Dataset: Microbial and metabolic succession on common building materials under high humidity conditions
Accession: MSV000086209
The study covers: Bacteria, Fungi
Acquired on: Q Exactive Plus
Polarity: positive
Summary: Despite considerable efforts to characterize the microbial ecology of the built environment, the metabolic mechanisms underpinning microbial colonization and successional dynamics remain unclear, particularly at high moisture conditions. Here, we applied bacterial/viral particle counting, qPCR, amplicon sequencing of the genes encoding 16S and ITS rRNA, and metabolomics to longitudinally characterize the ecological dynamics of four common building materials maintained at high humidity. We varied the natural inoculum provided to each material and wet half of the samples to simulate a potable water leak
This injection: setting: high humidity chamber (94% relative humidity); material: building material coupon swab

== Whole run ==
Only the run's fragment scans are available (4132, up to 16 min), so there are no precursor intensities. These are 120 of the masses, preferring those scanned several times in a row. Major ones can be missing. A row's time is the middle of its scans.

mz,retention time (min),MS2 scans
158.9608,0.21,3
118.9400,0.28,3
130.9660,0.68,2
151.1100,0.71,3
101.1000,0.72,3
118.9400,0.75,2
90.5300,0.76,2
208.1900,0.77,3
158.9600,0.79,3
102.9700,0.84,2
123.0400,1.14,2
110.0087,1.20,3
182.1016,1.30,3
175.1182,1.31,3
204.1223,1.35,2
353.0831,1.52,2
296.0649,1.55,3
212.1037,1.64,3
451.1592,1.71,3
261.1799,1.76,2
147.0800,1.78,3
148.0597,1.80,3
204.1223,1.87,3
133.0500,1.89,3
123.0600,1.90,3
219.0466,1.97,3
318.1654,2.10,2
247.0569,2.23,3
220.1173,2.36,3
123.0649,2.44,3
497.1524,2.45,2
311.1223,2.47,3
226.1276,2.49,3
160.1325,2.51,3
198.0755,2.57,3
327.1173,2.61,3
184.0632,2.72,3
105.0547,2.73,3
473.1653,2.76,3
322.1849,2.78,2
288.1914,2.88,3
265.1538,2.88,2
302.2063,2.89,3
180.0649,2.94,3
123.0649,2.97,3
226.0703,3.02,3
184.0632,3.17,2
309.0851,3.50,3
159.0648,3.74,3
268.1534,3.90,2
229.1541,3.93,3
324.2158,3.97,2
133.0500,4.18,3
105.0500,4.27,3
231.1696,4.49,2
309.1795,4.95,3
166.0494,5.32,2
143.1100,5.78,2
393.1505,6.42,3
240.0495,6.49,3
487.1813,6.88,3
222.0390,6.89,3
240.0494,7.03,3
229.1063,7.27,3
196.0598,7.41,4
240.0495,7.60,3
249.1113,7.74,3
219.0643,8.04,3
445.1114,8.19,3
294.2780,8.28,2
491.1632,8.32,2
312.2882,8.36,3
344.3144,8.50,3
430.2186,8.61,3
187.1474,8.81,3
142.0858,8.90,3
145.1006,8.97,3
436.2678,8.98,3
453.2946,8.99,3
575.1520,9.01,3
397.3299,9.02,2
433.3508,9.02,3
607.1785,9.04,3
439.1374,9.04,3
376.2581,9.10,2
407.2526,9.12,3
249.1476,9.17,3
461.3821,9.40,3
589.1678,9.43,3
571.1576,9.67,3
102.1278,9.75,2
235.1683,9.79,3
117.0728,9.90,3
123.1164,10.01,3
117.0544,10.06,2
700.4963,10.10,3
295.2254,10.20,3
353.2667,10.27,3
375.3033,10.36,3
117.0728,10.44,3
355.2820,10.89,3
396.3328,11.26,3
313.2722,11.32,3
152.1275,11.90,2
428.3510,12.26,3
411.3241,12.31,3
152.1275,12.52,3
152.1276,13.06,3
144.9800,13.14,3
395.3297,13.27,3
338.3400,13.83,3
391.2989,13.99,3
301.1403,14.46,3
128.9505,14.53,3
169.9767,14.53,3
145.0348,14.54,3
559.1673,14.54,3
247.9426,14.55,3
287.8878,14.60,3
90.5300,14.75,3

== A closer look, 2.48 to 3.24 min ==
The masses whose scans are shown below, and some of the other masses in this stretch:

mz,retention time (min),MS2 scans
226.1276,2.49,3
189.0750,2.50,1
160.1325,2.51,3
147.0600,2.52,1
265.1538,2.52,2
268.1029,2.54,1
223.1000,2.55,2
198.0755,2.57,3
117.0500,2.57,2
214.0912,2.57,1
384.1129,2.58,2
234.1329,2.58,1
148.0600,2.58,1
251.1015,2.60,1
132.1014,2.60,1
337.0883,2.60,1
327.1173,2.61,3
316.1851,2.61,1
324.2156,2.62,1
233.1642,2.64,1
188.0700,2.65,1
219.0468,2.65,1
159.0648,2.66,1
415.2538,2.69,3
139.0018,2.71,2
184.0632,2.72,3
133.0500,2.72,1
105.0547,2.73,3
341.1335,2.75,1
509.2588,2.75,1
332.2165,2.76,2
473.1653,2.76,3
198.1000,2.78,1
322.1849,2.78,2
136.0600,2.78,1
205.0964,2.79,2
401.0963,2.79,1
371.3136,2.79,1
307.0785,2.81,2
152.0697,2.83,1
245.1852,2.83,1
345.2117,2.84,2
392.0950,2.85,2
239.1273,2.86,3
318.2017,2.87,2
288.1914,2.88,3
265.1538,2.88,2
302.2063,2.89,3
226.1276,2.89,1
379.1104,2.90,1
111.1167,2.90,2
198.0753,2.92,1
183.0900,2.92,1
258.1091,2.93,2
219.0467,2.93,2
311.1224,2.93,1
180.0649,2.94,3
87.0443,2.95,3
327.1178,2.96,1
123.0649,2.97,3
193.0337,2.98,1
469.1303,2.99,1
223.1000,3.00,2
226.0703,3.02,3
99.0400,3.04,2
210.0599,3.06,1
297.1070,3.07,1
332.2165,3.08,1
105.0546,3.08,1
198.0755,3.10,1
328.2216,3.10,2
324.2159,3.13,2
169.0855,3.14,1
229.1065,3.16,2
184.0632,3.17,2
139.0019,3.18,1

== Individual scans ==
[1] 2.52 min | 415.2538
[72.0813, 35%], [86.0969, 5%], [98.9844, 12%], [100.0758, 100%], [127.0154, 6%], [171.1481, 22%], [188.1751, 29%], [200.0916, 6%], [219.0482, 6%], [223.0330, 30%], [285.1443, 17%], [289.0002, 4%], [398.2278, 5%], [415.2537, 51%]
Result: C19H35N4O6+; most likely C19H34N4O6 as [M+H]+. No structure assigned. Estimated probability 0.94. Class: Carboxylic acids and derivatives.
Peak assignments:
m/z 72.0813 C4H10N+
m/z 86.0969 C5H12N+
m/z 100.0758 C5H10NO+
m/z 171.1481 C9H19N2O+
m/z 188.1751 C9H22N3O+
m/z 200.0916 C9H14NO4+
m/z 285.1443 C13H21N2O5+
m/z 398.2278 C19H32N3O6+
m/z 415.2537 precursor

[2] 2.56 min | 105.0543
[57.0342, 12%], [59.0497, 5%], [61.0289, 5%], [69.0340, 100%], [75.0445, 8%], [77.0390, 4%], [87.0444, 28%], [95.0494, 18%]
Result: Composition C4H9O3+; not identified further. Estimated probability 1.00.
Peak assignments:
m/z 57.0342 C3H5O+
m/z 59.0497 C3H7O+
m/z 61.0289 C2H5O2+
m/z 69.0340 C4H5O+
m/z 75.0445 C3H7O2+
m/z 87.0444 C4H7O2+

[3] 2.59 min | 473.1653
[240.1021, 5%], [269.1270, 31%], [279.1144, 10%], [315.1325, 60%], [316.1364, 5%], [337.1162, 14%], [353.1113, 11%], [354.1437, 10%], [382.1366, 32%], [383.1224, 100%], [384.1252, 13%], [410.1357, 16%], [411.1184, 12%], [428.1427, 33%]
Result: C22H25N4O8+; most likely C22H24N4O8 as [M+H]+. No structure assigned. Estimated probability 0.96. Class: Carboxylic acids and derivatives.
Chance of each structure for C22H24N4O8 [M+H]+:
0.30 NC(=O)C(O)C1NC(=O)C(N)Cc2ccc(O)c(c2)Oc2cccc(c2)CC(C(=O)O)NC1=O
0.12 NC(=O)C(O)C1N=C(O)C(N)Cc2ccc(O)c(c2)Oc2ccc(cc2)CC(C(=O)O)N=C1O
0.58 other
Peak assignments:
m/z 240.1021 C15H14NO2+
m/z 269.1270 C16H17N2O2+
m/z 315.1325 C17H19N2O4+
m/z 337.1162 C16H19NO7+•
m/z 353.1113 C19H17N2O5+
m/z 354.1437 C19H20N3O4+
m/z 382.1366 C17H22N2O8+•
m/z 383.1224 C20H19N2O6+
m/z 410.1357 C21H20N3O6+
m/z 411.1184 C21H19N2O7+

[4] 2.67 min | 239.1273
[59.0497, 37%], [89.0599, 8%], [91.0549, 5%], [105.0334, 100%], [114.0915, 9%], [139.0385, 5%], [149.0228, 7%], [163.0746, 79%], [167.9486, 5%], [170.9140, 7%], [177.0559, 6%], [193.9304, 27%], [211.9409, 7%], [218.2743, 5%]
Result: C13H19O4+; most likely C13H18O4 as [M+H]+. No structure assigned. Estimated probability 0.95.
Chance of each structure for C13H18O4 [M+H]+:
0.14 2-[2-(2-methoxyethoxy)ethoxy]-1-phenylethanone, COCCOCCOCC(=O)c1ccccc1
0.09 1-(2-hydroxypropoxy)propan-2-yl benzoate, CC(O)COCC(C)OC(=O)c1ccccc1
0.77 other
Peak assignments:
m/z 59.0497 C3H7O+
m/z 89.0599 C4H9O2+
m/z 91.0549 C7H7+
m/z 105.0334 C7H5O+
m/z 139.0385 C7H7O3+
m/z 163.0746 C10H11O2+

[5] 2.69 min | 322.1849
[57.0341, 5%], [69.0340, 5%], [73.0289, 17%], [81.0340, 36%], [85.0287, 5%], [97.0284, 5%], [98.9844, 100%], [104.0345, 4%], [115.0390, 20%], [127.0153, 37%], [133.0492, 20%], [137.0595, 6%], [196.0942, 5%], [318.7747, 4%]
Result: Small ions: 115.0390 C5H7O3+, 85.0287 C4H5O2+, 81.0340 C5H5O+, 73.0289 C3H5O2+, 57.0341 C3H5O+. No confident formula. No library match.

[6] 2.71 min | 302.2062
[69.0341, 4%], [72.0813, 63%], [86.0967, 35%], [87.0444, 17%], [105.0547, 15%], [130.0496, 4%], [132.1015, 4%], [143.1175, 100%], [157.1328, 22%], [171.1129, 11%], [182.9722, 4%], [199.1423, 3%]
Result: C14H28N3O4+; most likely C14H27N3O4 as [M+H]+. No structure assigned. Estimated probability 0.96.
Chance of each structure for C14H27N3O4 [M+H]+:
0.17 Ala-Val-Ile, CCC(C)C(NC(=O)C(NC(=O)C(C)N)C(C)C)C(=O)O
0.12 Ala-Val-Leu, CC(C)CC(NC(=O)C(NC(=O)C(C)N)C(C)C)C(=O)O
0.71 other
Peak assignments:
m/z 69.0341 C4H5O+
m/z 72.0813 C4H10N+
m/z 86.0967 C5H12N+
m/z 87.0444 C4H7O2+
m/z 105.0547 C4H9O3+
m/z 143.1175 C7H15N2O+
m/z 157.1328 C8H17N2O+
m/z 171.1129 C8H15N2O2+

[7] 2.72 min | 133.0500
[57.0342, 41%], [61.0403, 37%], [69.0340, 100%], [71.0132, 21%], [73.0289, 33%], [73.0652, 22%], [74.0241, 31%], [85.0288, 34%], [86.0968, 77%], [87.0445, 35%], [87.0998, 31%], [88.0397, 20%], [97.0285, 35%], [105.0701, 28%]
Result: Mass differences fit 2 H2O to 97.0285, CH2O2 to 87.0445, C2H4O2 to 73.0289, CH2O2 + H2O to 69.0340. Small ions: 88.0397 C3H6NO2+, 87.0445 C4H7O2+, 85.0288 C4H5O2+, 74.0241 C2H4NO2+, 73.0652 C4H9O+, 73.0289 C3H5O2+, 71.0132 C3H3O2+, 69.0340 C4H5O+, 57.0342 C3H5O+. No confident formula. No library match.

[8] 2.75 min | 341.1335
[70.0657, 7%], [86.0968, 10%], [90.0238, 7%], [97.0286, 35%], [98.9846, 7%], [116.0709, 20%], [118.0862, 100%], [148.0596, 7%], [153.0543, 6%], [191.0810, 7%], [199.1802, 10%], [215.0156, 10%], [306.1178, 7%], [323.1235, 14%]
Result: Mass differences fit H2O to 323.1235. Tentative formulas, best first: C15H21N2O7+, score 0.69. The first would be C15H20N2O7 as [M+H]+. If C15H21N2O7+: assigned ions: 323.1235 C15H19N2O6+, 191.0810 C10H11N2O2+, 153.0543 C8H9O3+, 148.0596 C5H10NO4+, 118.0862 C5H12NO2+, 116.0709 C5H10NO2+, 97.0286 C5H5O2+, 86.0968 C5H12N+, 70.0657 C4H8N+. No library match.

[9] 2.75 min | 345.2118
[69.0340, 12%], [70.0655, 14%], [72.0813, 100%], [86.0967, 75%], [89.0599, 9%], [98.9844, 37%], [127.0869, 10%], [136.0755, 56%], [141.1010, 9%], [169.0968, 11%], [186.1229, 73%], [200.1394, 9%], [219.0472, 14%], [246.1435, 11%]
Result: Ion formula probably C15H29N4O5+. Estimated probability 0.51.
Peak assignments:
m/z 69.0340 C4H5O+
m/z 70.0655 C4H8N+
m/z 72.0813 C4H10N+
m/z 86.0967 C5H12N+
m/z 89.0599 C4H9O2+
m/z 127.0869 C6H11N2O+
m/z 136.0755 C8H10NO+
m/z 169.0968 C8H13N2O2+
m/z 186.1229 C8H16N3O2+
m/z 200.1394 C9H18N3O2+
m/z 246.1435 C10H20N3O4+

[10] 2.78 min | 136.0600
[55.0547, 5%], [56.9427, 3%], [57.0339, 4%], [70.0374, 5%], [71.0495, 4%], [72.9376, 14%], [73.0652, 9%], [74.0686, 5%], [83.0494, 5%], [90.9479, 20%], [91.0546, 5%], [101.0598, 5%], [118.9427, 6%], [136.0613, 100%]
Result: Small ions: 83.0494 C5H7O+, 73.0652 C4H9O+, 71.0495 C4H7O+, 57.0339 C3H5O+. No confident formula. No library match.

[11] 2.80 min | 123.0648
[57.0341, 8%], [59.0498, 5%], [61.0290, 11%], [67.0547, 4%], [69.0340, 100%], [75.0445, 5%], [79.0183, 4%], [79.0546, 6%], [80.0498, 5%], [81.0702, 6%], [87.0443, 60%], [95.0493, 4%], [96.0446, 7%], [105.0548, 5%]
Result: C4H10O4, seen as [M+H]+. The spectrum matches Erythritol, OCC(O)C(O)CO (MSI level 2). Compound class: Organooxygen compounds.
Peak assignments:
m/z 57.0341 C3H5O+
m/z 59.0498 C3H7O+
m/z 61.0290 C2H5O2+
m/z 69.0340 C4H5O+
m/z 87.0443 C4H7O2+
m/z 105.0548 C4H9O3+

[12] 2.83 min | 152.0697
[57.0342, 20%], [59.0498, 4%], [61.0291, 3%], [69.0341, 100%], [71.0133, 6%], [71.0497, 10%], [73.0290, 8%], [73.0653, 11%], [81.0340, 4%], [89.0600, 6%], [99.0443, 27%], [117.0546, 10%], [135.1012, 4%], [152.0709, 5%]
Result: Ion formula probably C8H10NO2+. This spectrum alone may not be enough to confirm it. Estimated probability 0.67.
Peak assignments:
m/z 57.0342 C3H5O+
m/z 69.0341 C4H5O+
m/z 71.0133 C3H3O2+
m/z 71.0497 C4H7O+
m/z 73.0290 C3H5O2+
m/z 81.0340 C5H5O+
m/z 99.0443 C5H7O2+
m/z 152.0709 precursor

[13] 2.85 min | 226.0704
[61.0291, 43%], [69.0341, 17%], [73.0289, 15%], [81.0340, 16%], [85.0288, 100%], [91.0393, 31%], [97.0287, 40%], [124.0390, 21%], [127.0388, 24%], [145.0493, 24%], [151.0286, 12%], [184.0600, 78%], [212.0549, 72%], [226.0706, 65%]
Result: Tentatively dimethyl 4-methoxypyridine-2,6-dicarboxylate, COC(=O)c1cc(OC)cc(C(=O)OC)n1 or a related isomer (C10H11NO5, [M+H]+). Estimated probability 0.50. Class: Pyridines and derivatives.
Chance of each structure for C10H11NO5 [M+H]+:
0.32 dimethyl 4-methoxypyridine-2,6-dicarboxylate, COC(=O)c1cc(OC)cc(C(=O)OC)n1
0.68 other
Peak assignments:
m/z 61.0291 C2H5O2+
m/z 69.0341 C4H5O+
m/z 73.0289 C3H5O2+
m/z 81.0340 C5H5O+
m/z 85.0288 C4H5O2+
m/z 91.0393 C3H7O3+
m/z 97.0287 C5H5O2+
m/z 124.0390 C6H6NO2+
m/z 127.0388 C6H7O3+
m/z 145.0493 C6H9O4+
m/z 184.0600 C8H10NO4+
m/z 212.0549 C9H10NO5+
m/z 226.0706 precursor

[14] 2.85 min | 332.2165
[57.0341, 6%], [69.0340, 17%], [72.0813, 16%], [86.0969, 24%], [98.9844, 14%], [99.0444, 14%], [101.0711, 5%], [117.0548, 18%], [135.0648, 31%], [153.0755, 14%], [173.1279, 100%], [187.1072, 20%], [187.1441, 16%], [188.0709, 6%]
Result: C15H30N3O5+; most likely C15H29N3O5 as [M+H]+. No structure assigned. Estimated probability 0.82. Class: Carboxylic acids and derivatives.
Chance of each structure for C15H29N3O5 [M+H]+:
0.14 Thr-Val-Leu, CC(C)CC(NC(=O)C(NC(=O)C(N)C(C)O)C(C)C)C(=O)O
0.11 Ser-Ile-Ile, CCC(C)C(NC(=O)C(NC(=O)C(N)CO)C(C)CC)C(=O)O
0.11 Thr-Val-Ile, CCC(C)C(NC(=O)C(NC(=O)C(N)C(C)O)C(C)C)C(=O)O
0.08 Ser-Ile-Leu, CCC(C)C(NC(=O)C(N)CO)C(=O)NC(CC(C)C)C(=O)O
0.05 Ser-Leu-Ile, CCC(C)C(NC(=O)C(CC(C)C)NC(=O)C(N)CO)C(=O)O
0.51 other
Peak assignments:
m/z 57.0341 C3H5O+
m/z 69.0340 C4H5O+
m/z 72.0813 C4H10N+
m/z 86.0969 C5H12N+
m/z 99.0444 C5H7O2+
m/z 101.0711 C4H9N2O+
m/z 117.0548 C5H9O3+
m/z 135.0648 C5H11O4+
m/z 153.0755 C5H13O5+
m/z 173.1279 C8H17N2O2+
m/z 187.1072 C8H15N2O3+
m/z 187.1441 C9H19N2O2+

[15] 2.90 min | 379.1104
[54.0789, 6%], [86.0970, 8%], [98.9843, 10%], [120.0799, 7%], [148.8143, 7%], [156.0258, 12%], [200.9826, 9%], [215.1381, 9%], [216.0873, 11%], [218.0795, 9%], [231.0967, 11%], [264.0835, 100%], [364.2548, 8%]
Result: Ion formula probably C15H20N2NaO8+. Another ion of the same compound would help confirm this. Estimated probability 0.76.
Peak assignments:
m/z 86.0970 C5H12N+
m/z 120.0799 C8H10N+
m/z 156.0258 C4H7NNaO4+
m/z 216.0873 C9H14NO5+
m/z 218.0795 C10H13NNaO3+
m/z 231.0967 C9H15N2O5+
m/z 264.0835 C11H15NNaO5+

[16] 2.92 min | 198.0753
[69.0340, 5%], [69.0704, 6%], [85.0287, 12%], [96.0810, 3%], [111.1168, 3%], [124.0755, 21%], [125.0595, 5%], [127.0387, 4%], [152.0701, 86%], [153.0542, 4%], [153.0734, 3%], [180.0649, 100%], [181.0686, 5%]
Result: C9H12NO4+; most likely C9H11NO4 as [M+H]+. No structure assigned. Estimated probability 0.86.
Peak assignments:
m/z 69.0340 C4H5O+
m/z 69.0704 C5H9+
m/z 85.0287 C4H5O2+
m/z 124.0755 C7H10NO+
m/z 125.0595 C7H9O2+
m/z 127.0387 C6H7O3+
m/z 152.0701 C8H10NO2+
m/z 180.0649 C9H10NO3+

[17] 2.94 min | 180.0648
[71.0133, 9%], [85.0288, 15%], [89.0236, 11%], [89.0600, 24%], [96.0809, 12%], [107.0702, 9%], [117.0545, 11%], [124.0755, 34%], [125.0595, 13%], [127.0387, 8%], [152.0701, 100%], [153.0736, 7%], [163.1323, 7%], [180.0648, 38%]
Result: Comes out with scan 16, and together they fit one molecule, C9H11NO4, as [M+H]+ there and [M+H-H2O]+ here. So this ion is probably C9H10NO3+.
Peak assignments:
m/z 71.0133 C3H3O2+
m/z 85.0288 C4H5O2+
m/z 89.0236 C3H5O3+
m/z 96.0809 C6H10N+
m/z 124.0755 C7H10NO+
m/z 125.0595 C7H9O2+
m/z 127.0387 C6H7O3+
m/z 152.0701 C8H10NO2+
m/z 180.0648 precursor

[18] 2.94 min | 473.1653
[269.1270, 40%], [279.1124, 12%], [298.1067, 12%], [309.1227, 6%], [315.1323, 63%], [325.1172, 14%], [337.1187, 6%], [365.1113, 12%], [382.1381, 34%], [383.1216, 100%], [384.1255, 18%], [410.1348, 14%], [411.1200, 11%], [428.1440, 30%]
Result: C22H25N4O8+; most likely C22H24N4O8 as [M+H]+. No structure assigned. Estimated probability 0.97. Class: Carboxylic acids and derivatives.
Chance of each structure for C22H24N4O8 [M+H]+:
0.32 NC(=O)C(O)C1NC(=O)C(N)Cc2ccc(O)c(c2)Oc2cccc(c2)CC(C(=O)O)NC1=O
0.12 NC(=O)C(O)C1N=C(O)C(N)Cc2ccc(O)c(c2)Oc2ccc(cc2)CC(C(=O)O)N=C1O
0.56 other
Peak assignments:
m/z 269.1270 C16H17N2O2+
m/z 279.1124 C17H15N2O2+
m/z 298.1067 C17H16NO4+
m/z 309.1227 C18H17N2O3+
m/z 315.1323 C17H19N2O4+
m/z 325.1172 C18H17N2O4+
m/z 337.1187 C19H17N2O4+
m/z 365.1113 C20H17N2O5+
m/z 382.1381 C20H20N3O5+
m/z 383.1216 C20H19N2O6+
m/z 410.1348 C21H20N3O6+
m/z 411.1200 C21H19N2O7+
m/z 428.1440 C21H22N3O7+

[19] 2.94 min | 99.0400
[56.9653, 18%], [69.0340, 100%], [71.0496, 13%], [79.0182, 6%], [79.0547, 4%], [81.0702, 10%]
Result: No confident formula. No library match.

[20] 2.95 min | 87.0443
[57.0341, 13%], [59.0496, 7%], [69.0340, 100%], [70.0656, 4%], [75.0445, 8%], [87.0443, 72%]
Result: C4H7O2+; most likely C4H6O2 as [M+H]+. No structure assigned. Estimated probability 0.75.
Peak assignments:
m/z 57.0341 C3H5O+
m/z 59.0496 C3H7O+
m/z 69.0340 C4H5O+
m/z 87.0443 precursor

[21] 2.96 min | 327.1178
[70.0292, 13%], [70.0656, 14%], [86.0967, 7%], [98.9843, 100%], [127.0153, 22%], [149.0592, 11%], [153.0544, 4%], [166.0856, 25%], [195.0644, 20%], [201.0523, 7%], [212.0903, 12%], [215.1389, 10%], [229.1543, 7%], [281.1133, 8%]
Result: C14H19N2O7+; most likely C14H18N2O7 as [M+H]+. No structure assigned.

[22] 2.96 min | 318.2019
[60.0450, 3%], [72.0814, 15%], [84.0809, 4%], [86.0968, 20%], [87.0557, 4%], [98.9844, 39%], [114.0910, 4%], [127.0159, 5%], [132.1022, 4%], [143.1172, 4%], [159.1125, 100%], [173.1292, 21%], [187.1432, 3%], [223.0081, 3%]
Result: C14H28N3O5+; most likely C14H27N3O5 as [M+H]+. No structure assigned. This scan alone may not settle the call. Estimated probability 0.80.
Peak assignments:
m/z 72.0814 C4H10N+
m/z 84.0809 C5H10N+
m/z 86.0968 C5H12N+
m/z 87.0557 C3H7N2O+
m/z 132.1022 C6H14NO2+
m/z 159.1125 C7H15N2O2+
m/z 173.1292 C8H17N2O2+

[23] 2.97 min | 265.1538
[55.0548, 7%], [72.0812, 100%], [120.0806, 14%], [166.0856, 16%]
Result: [M+H]+ of C14H20N2O3; probably Valylphenylalanine, CC(C)C(N)C(=O)NC(Cc1ccccc1)C(=O)O or a near isomer. Estimated probability 0.77. Class: Carboxylic acids and derivatives.
Peak assignments:
m/z 55.0548 C4H7+
m/z 72.0812 C4H10N+
m/z 120.0806 C8H10N+
m/z 166.0856 C9H12NO2+

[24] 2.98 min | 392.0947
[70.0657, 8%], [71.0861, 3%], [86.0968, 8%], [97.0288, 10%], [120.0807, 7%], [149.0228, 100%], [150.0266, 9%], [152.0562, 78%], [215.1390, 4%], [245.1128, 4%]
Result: Small ions: 120.0807 C8H10N+, 97.0288 C5H5O2+, 86.0968 C5H12N+, 70.0657 C4H8N+. No confident formula. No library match.

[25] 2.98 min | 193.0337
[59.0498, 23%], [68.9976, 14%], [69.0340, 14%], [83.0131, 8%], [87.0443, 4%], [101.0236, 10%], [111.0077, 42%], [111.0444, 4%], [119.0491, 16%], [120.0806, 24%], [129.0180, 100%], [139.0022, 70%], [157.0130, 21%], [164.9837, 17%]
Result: Mass differences fit 2 H2O to 157.0130, 3 H2O to 139.0022, CH2O2 + H2O to 129.0180. Tentative formulas, best first: C6H9O7+, score 0.83. The first would be C6H8O7 as [M+H]+. If C6H9O7+: assigned product ions: 157.0130 C6H5O5+, 129.0180 C5H5O4+, 111.0077 C5H3O3+, 101.0236 C4H5O3+, 83.0131 C4H3O2+, 69.0340 C4H5O+, 68.9976 C3HO2+, 59.0498 C3H7O+. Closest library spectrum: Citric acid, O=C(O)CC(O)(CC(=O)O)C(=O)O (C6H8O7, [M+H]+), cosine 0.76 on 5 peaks; too weak to name it.

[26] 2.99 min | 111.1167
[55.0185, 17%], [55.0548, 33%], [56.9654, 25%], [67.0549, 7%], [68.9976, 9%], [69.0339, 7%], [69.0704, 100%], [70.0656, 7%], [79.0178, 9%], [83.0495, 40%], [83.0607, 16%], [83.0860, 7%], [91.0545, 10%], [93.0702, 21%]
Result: Ion formula probably C8H15+. Estimated probability 0.82.
Peak assignments:
m/z 55.0548 C4H7+
m/z 67.0549 C5H7+
m/z 69.0704 C5H9+
m/z 83.0860 C6H11+

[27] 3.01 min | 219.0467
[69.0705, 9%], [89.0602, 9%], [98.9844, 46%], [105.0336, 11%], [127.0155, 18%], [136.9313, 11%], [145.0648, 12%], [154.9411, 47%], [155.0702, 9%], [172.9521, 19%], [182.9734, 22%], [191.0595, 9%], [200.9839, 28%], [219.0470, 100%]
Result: Small ions: 89.0602 C4H9O2+. Commonly read as 89.0602 (polyethylene glycol unit), though other structures fit. No confident formula. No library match.

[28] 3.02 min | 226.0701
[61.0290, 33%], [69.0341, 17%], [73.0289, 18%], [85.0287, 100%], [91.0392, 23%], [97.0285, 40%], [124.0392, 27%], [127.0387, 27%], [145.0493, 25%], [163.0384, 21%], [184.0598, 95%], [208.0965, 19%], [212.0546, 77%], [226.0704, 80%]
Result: Tentatively dimethyl 4-methoxypyridine-2,6-dicarboxylate, COC(=O)c1cc(OC)cc(C(=O)OC)n1 or a related isomer (C10H11NO5, [M+H]+). Estimated probability 0.50. Class: Pyridines and derivatives.
Chance of each structure for C10H11NO5 [M+H]+:
0.32 dimethyl 4-methoxypyridine-2,6-dicarboxylate, COC(=O)c1cc(OC)cc(C(=O)OC)n1
0.68 other
Peak assignments:
m/z 61.0290 C2H5O2+
m/z 69.0341 C4H5O+
m/z 73.0289 C3H5O2+
m/z 85.0287 C4H5O2+
m/z 91.0392 C3H7O3+
m/z 97.0285 C5H5O2+
m/z 124.0392 C6H6NO2+
m/z 127.0387 C6H7O3+
m/z 145.0493 C6H9O4+
m/z 163.0384 C9H7O3+
m/z 184.0598 C8H10NO4+
m/z 212.0546 C9H10NO5+
m/z 226.0704 precursor

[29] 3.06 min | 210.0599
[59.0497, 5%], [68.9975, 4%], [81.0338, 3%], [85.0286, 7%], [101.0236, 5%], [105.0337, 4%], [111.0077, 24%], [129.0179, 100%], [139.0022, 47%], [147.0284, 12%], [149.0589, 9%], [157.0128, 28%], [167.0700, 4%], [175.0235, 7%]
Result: Likely Citric acid, O=C(O)CC(O)(CC(=O)O)C(=O)O (C6H8O7, [M+NH4]+). Estimated probability 0.82. Class: Carboxylic acids and derivatives.
Chance of each structure for C6H8O7 [M+NH4]+:
0.82 Citric acid, O=C(O)CC(O)(CC(=O)O)C(=O)O
0.18 other
Peak assignments:
m/z 59.0497 C3H7O+
m/z 85.0286 C4H5O2+
m/z 101.0236 C4H5O3+
m/z 111.0077 C5H3O3+
m/z 129.0179 C5H5O4+
m/z 147.0284 C5H7O5+
m/z 157.0128 C6H5O5+
m/z 175.0235 C6H7O6+

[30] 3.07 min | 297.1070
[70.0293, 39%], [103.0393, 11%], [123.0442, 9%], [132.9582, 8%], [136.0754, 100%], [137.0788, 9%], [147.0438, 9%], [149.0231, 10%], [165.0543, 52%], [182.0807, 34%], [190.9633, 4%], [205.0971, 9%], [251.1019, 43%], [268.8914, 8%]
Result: [M+H]+ of C13H16N2O6; best candidate, uncertain: NC(CC(=O)NC(Cc1ccc(O)cc1)C(=O)O)C(=O)O. Estimated probability 0.60.
Chance of each structure for C13H16N2O6 [M+H]+:
0.60 NC(CC(=O)NC(Cc1ccc(O)cc1)C(=O)O)C(=O)O
0.09 Aspartyltyrosine, NC(CC(=O)O)C(=O)NC(Cc1ccc(O)cc1)C(=O)O
0.31 other
Peak assignments:
m/z 70.0293 C3H4NO+
m/z 103.0393 C4H7O3+
m/z 123.0442 C7H7O2+
m/z 136.0754 C8H10NO+
m/z 147.0438 C9H7O2+
m/z 149.0231 C8H5O3+
m/z 165.0543 C9H9O3+
m/z 182.0807 C9H12NO3+
m/z 205.0971 C11H13N2O2+
m/z 251.1019 C12H15N2O4+

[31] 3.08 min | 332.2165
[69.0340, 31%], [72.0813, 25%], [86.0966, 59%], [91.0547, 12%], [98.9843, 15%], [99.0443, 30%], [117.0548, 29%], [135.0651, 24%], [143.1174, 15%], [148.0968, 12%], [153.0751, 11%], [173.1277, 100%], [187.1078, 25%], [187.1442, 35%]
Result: C15H30N3O5+; most likely C15H29N3O5 as [M+H]+. No structure assigned. Estimated probability 0.76.
Chance of each structure for C15H29N3O5 [M+H]+:
0.07 Ser-Ile-Ile, CCC(C)C(NC(=O)C(NC(=O)C(N)CO)C(C)CC)C(=O)O
0.07 Leu-Thr-Val, CC(C)CC(N)C(=O)NC(C(=O)NC(C(=O)O)C(C)C)C(C)O
0.06 Thr-Val-Leu, CC(C)CC(NC(=O)C(NC(=O)C(N)C(C)O)C(C)C)C(=O)O
0.05 Thr-Val-Ile, CCC(C)C(NC(=O)C(NC(=O)C(N)C(C)O)C(C)C)C(=O)O
0.05 Ser-Ile-Leu, CCC(C)C(NC(=O)C(N)CO)C(=O)NC(CC(C)C)C(=O)O
0.70 other
Peak assignments:
m/z 69.0340 C4H5O+
m/z 72.0813 C4H10N+
m/z 86.0966 C5H12N+
m/z 91.0547 C7H7+
m/z 99.0443 C5H7O2+
m/z 117.0548 C5H9O3+
m/z 135.0651 C5H11O4+
m/z 143.1174 C7H15N2O+
m/z 148.0968 C6H14NO3+
m/z 153.0751 C5H13O5+
m/z 173.1277 C8H17N2O2+
m/z 187.1078 C8H15N2O3+
m/z 187.1442 C9H19N2O2+

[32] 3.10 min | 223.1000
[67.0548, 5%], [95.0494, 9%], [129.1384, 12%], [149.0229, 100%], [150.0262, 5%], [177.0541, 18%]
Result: No confident formula. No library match.

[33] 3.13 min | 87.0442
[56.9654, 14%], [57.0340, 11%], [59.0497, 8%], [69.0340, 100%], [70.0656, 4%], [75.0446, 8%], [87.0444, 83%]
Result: Composition C4H7O2+; not identified further. Possibly formed in the source. Estimated probability 1.00.
Peak assignments:
m/z 57.0340 C3H5O+
m/z 59.0497 C3H7O+
m/z 69.0340 C4H5O+
m/z 87.0444 precursor

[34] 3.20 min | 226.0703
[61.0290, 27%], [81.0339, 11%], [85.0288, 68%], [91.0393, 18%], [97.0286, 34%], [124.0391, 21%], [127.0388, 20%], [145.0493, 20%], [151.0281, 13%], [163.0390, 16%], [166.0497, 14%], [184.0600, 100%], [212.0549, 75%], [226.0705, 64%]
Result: Tentatively dimethyl 4-methoxypyridine-2,6-dicarboxylate, COC(=O)c1cc(OC)cc(C(=O)OC)n1 or a related isomer (C10H11NO5, [M+H]+). Estimated probability 0.50. Class: Pyridines and derivatives.
Chance of each structure for C10H11NO5 [M+H]+:
0.32 dimethyl 4-methoxypyridine-2,6-dicarboxylate, COC(=O)c1cc(OC)cc(C(=O)OC)n1
0.68 other
Peak assignments:
m/z 61.0290 C2H5O2+
m/z 81.0339 C5H5O+
m/z 85.0288 C4H5O2+
m/z 91.0393 C3H7O3+
m/z 97.0286 C5H5O2+
m/z 124.0391 C6H6NO2+
m/z 127.0388 C6H7O3+
m/z 145.0493 C6H9O4+
m/z 163.0390 C9H7O3+
m/z 166.0497 C8H8NO3+
m/z 184.0600 C8H10NO4+
m/z 212.0549 C9H10NO5+
m/z 226.0705 precursor

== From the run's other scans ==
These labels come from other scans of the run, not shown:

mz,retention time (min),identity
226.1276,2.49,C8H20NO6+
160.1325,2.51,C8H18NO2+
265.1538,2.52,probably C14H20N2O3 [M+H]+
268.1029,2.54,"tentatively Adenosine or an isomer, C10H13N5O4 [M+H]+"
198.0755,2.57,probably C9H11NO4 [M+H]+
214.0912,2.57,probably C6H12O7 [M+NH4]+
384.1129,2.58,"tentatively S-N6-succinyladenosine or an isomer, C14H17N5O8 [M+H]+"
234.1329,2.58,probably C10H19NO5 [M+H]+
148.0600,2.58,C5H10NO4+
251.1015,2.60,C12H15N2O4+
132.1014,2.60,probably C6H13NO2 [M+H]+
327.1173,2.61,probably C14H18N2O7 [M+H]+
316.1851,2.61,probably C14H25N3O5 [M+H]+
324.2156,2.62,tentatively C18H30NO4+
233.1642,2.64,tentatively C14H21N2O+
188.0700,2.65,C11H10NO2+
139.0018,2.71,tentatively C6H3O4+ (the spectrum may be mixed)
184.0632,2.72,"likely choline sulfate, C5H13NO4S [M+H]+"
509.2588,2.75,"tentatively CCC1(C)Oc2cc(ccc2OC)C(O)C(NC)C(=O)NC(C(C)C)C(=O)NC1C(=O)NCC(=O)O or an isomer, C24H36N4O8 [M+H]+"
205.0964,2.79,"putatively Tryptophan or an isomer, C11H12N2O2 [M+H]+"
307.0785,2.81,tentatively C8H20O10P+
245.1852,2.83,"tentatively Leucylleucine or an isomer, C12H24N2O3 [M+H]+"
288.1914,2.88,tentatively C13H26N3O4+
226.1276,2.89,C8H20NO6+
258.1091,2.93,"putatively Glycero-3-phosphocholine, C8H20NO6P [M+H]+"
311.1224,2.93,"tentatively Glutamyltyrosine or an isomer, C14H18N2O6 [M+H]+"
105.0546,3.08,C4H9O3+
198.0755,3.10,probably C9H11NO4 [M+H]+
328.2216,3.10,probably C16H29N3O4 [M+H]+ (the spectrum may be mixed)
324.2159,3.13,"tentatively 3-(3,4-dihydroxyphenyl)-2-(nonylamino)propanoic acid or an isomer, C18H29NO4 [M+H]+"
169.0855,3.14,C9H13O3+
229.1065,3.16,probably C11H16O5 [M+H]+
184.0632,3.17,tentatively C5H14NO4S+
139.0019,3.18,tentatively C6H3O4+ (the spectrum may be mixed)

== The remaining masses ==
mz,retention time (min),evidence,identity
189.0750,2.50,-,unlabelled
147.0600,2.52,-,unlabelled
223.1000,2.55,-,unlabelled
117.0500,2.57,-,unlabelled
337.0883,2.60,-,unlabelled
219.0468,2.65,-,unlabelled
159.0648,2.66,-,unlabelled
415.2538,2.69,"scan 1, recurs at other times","probably C19H34N4O6 [M+H]+ (perhaps background, or a peak's tail)"
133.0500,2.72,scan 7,unlabelled
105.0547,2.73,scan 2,C4H9O3+
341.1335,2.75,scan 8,unlabelled
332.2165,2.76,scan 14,probably C15H29N3O5 [M+H]+
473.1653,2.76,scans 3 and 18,probably C22H24N4O8 [M+H]+
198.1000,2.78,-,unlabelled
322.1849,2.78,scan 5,unlabelled
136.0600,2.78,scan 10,unlabelled
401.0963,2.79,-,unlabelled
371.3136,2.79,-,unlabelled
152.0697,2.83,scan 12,tentatively C8H10NO2+
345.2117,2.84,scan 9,tentatively C15H29N4O5+
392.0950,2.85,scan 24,unlabelled
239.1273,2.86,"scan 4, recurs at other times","probably C13H18O4 [M+H]+ (perhaps background, or a peak's tail)"
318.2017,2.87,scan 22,probably C14H27N3O5 [M+H]+
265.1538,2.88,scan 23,"likely Valylphenylalanine or an isomer, C14H20N2O3 [M+H]+"
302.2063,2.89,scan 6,probably C14H27N3O4 [M+H]+
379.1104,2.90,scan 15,tentatively C15H20N2NaO8+
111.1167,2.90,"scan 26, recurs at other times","tentatively C8H15+ (perhaps background, or a peak's tail)"
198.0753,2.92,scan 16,probably C9H11NO4 [M+H]+
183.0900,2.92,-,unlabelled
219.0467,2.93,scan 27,unlabelled
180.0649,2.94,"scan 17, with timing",probably [M+H-H2O]+ of the molecule that gives 198.0753 (C9H11NO4)
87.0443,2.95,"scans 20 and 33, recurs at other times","probably C4H6O2 [M+H]+ (perhaps background, or a peak's tail)"
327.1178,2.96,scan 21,probably C14H18N2O7 [M+H]+
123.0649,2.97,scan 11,"putatively Erythritol, C4H10O4 [M+H]+"
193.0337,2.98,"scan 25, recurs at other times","unlabelled (perhaps background, or a peak's tail)"
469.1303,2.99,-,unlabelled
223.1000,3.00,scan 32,unlabelled
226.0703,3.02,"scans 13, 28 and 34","tentatively dimethyl 4-methoxypyridine-2,6-dicarboxylate or an isomer, C10H11NO5 [M+H]+"
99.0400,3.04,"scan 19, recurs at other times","unlabelled (perhaps background, or a peak's tail)"
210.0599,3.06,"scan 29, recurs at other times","likely Citric acid, C6H8O7 [M+NH4]+ (perhaps background, or a peak's tail)"
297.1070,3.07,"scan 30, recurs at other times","tentatively NC(CC(=O)NC(Cc1ccc(O)cc1)C(=O)O)C(=O)O, C13H16N2O6 [M+H]+ (perhaps background, or a peak's tail)"
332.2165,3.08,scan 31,probably C15H29N3O5 [M+H]+

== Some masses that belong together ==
- At 2.92 min, 2 masses probably come from one molecule, C9H11NO4: 198.0753 [M+H]+ and 180.0649 [M+H-H2O]+.